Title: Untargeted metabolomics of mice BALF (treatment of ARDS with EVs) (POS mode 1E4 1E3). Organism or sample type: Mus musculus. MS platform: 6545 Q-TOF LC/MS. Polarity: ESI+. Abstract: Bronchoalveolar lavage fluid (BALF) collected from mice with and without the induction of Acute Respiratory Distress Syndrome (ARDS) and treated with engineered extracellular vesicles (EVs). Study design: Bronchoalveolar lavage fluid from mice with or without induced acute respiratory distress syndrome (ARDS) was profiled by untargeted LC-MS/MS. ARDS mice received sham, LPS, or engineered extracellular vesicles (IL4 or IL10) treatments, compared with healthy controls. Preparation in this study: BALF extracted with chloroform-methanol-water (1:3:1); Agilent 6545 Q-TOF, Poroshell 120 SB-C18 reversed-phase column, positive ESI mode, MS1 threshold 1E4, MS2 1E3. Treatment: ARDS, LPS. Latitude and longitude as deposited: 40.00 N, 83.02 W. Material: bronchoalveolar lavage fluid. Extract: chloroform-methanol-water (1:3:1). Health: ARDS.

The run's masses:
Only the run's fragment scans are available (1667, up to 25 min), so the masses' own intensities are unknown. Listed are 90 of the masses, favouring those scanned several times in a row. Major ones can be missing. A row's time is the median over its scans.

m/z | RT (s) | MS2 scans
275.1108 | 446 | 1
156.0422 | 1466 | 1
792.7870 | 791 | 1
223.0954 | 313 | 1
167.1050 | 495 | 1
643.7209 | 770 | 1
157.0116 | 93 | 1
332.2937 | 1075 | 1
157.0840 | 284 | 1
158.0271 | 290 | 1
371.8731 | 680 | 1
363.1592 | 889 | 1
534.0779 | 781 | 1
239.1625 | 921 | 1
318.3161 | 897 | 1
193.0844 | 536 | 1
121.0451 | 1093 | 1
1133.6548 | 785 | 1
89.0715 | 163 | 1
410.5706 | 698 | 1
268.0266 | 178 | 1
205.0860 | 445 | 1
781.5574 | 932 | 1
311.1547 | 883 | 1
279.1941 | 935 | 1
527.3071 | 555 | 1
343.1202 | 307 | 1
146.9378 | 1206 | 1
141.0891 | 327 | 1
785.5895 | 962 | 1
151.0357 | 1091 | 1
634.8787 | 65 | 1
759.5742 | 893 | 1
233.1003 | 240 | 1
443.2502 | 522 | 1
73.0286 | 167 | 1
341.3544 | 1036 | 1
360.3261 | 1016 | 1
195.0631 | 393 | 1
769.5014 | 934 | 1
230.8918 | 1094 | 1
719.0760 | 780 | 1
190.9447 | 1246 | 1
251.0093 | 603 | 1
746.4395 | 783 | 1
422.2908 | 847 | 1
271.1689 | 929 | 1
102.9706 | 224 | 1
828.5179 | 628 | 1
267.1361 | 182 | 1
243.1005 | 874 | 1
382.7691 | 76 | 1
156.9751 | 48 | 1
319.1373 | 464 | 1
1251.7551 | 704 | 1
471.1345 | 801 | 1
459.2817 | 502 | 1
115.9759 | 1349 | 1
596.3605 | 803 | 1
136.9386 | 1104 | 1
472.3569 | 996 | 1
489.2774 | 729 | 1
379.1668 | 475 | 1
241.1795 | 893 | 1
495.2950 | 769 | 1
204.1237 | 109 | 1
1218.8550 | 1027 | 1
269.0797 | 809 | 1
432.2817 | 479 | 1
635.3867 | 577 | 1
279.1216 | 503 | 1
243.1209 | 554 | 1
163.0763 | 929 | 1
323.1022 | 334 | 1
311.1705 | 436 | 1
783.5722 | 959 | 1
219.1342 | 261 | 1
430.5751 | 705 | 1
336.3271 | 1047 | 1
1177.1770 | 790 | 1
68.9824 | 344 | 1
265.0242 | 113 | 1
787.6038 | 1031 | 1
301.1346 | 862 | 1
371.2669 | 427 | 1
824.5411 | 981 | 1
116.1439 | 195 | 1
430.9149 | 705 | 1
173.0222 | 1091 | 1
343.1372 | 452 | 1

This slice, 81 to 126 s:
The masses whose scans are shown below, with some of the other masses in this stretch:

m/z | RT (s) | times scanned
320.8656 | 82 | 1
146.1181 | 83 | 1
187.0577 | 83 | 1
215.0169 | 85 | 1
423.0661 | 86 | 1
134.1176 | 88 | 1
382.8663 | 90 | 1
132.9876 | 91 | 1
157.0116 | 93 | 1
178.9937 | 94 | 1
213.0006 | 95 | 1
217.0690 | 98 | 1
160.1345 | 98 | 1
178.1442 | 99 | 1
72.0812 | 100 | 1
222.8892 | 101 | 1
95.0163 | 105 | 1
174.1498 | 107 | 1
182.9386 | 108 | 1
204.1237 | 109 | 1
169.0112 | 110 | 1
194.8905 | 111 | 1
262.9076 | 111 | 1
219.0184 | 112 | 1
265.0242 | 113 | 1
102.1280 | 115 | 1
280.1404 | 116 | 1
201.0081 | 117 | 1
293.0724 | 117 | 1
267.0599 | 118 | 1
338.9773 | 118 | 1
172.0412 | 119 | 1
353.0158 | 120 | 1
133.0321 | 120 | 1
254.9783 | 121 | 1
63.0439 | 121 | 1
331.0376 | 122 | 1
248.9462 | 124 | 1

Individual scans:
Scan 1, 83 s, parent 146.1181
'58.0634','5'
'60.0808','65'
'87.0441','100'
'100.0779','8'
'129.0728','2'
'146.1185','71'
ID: Ion formula C7H16NO2+; adduct and structure open. Confidence 1.00.
Candidates for C7H16NO2 [M]+, with the chance of each: Acetylcholine, CC(=O)OCC[N+](C)(C)C 0.41 | Deoxycarnitine, C[N+](C)(C)CCCC(=O)O 0.13 | not listed 0.46
Assigned peaks: 60.0808: C3H10N+ | 87.0441: C4H7O2+ | 146.1185: precursor

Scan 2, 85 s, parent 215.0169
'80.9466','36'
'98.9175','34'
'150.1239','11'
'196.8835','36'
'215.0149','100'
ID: Reads as inorganic or metal-containing ion. Confidence 0.65.

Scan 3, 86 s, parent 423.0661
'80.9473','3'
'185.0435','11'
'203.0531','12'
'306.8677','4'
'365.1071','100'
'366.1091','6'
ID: Reads as metal adduct ion. Confidence 0.55.

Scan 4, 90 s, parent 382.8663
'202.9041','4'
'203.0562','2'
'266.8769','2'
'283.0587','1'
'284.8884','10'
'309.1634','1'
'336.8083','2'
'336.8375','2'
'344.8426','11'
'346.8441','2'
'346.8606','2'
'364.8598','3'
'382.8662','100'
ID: Reads as inorganic or metal-containing ion. Confidence 0.80.

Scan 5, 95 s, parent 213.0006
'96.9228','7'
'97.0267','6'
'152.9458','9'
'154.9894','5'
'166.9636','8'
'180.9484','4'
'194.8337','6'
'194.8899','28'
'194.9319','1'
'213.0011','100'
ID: Reads as inorganic or metal-containing ion. Confidence 0.65.

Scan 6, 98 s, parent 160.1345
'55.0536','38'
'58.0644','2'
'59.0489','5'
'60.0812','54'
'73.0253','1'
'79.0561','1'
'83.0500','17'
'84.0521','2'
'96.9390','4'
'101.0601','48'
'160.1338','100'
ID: Ion formula C8H18NO2+; adduct and structure open. Confidence 1.00.
Assigned peaks: 55.0536: C4H7+ | 59.0489: C3H7O+ | 60.0812: C3H10N+ | 83.0500: C5H7O+ | 101.0601: C5H9O2+ | 160.1338: precursor

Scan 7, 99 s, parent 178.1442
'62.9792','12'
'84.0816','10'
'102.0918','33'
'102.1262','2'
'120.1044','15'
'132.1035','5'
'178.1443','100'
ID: Likely formula C8H19NO3 ([M+H]+, ion C8H20NO3+). Confidence 0.96.
Assigned peaks: 84.0816: C5H10N+ | 102.0918: C5H12NO+ | 178.1443: precursor

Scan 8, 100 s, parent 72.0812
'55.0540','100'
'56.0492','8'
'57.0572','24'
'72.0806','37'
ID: Best ion formula, uncertain: C4H10N+. Confidence 0.87.
Assigned peaks: 55.0540: C4H7+ | 56.0492: C3H6N+ | 72.0806: precursor

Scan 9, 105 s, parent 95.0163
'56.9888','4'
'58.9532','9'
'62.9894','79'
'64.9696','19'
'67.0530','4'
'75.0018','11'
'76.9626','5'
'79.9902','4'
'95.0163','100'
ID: Best ion formula, uncertain: C2H7O2S+. This spectrum alone may not be enough to confirm it. Confidence 0.82.
Candidates for C2H6O2S [M+H]+, with the chance of each: Methylsulfonylmethane, CS(C)(=O)=O 0.46 | methyl methanesulfinate, COS(C)=O 0.05 | not listed 0.49
Assigned peaks: 62.9894: CH3OS+ | 64.9696: HO2S+ | 95.0163: precursor

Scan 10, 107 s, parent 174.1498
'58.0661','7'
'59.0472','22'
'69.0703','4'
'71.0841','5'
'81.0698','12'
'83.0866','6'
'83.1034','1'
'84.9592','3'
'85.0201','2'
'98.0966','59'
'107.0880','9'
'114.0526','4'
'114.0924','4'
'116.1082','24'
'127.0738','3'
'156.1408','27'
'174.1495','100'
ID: Ion formula C9H20NO2+; adduct and structure open. Confidence 1.00.
Assigned peaks: 58.0661: C3H8N+ | 69.0703: C5H9+ | 81.0698: C6H9+ | 83.0866: C6H11+ | 98.0966: C6H12N+ | 114.0924: C6H12NO+ | 116.1082: C6H14NO+ | 174.1495: precursor

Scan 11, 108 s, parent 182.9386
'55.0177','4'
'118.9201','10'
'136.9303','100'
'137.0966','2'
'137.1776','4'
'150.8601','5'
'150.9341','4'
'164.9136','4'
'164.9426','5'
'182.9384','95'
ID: Reads as inorganic or metal-containing ion. Confidence 0.80.

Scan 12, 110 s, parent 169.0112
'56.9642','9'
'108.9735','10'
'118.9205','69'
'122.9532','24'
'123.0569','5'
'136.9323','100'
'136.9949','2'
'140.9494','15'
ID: Reads as inorganic or metal-containing ion. Confidence 0.80.

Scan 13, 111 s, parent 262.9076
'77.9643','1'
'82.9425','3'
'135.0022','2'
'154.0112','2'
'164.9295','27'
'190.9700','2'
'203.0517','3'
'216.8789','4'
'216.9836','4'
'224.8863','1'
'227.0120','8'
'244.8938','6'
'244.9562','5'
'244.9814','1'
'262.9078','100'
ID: Reads as inorganic or metal-containing ion. Confidence 0.80.

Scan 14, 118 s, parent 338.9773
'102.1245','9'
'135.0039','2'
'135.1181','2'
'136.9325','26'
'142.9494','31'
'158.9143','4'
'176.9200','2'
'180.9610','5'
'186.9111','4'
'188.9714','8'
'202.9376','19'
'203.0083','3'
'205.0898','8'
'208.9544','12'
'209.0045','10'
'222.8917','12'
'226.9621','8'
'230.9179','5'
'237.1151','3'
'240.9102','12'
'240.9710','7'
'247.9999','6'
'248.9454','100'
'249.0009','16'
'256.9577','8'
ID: Reads as inorganic or metal-containing ion. Confidence 0.65.

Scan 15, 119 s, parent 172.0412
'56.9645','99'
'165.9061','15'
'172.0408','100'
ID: Best ion formula, uncertain: C5H11NNaO2S+. This ion alone may not settle the call. Much of the strong signal is not assigned to this ion.

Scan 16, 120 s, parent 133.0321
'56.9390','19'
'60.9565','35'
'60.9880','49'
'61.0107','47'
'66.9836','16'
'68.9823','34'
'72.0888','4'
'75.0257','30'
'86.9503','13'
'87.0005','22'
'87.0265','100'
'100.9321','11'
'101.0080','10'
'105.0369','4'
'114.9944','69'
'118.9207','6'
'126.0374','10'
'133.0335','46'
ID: Likely formula C5H8O2S ([M+H]+, ion C5H9O2S+). Much of the strong signal is not assigned to this ion.

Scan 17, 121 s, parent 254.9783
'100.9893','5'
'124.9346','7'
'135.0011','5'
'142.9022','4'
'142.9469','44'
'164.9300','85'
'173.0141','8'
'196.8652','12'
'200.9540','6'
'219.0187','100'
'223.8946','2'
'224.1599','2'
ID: Reads as inorganic or metal-containing ion. Confidence 0.80.

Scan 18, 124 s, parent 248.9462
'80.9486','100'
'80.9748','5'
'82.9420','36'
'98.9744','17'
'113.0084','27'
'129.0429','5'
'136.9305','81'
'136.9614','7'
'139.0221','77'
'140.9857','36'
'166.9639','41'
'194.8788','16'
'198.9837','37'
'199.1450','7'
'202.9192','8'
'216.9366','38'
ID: Reads as inorganic or metal-containing ion. Confidence 0.65.

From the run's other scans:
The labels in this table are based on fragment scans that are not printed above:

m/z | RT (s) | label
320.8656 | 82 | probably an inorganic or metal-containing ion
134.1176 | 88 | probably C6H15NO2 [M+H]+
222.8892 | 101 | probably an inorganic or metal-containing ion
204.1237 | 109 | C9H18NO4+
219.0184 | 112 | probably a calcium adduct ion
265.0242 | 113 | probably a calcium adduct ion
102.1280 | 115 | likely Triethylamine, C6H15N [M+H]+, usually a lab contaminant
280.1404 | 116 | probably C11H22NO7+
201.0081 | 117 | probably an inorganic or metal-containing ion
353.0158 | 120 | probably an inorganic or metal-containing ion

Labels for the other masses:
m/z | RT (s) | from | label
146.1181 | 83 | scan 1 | C7H16NO2+
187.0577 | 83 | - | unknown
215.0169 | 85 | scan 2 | probably an inorganic or metal-containing ion
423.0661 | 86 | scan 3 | probably a metal adduct ion
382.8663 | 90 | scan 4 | probably an inorganic or metal-containing ion
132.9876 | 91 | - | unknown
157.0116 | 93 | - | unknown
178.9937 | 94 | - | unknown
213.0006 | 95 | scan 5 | probably an inorganic or metal-containing ion
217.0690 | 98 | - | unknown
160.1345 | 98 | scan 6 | C8H18NO2+
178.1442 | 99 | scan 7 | probably C8H19NO3 [M+H]+
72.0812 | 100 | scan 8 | tentatively C4H10N+
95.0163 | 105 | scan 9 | tentatively C2H7O2S+
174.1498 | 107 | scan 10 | C9H20NO2+
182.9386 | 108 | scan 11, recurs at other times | probably an inorganic or metal-containing ion (perhaps background, or a peak's tail)
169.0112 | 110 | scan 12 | probably an inorganic or metal-containing ion
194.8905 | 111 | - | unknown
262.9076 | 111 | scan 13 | probably an inorganic or metal-containing ion
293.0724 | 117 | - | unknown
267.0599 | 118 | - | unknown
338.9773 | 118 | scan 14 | probably an inorganic or metal-containing ion
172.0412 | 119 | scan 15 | tentatively C5H11NNaO2S+ (the spectrum may be mixed)
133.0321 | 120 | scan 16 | probably C5H8O2S [M+H]+ (the spectrum may be mixed)
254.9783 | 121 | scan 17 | probably an inorganic or metal-containing ion
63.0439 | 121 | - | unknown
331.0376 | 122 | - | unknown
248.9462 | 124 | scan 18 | probably an inorganic or metal-containing ion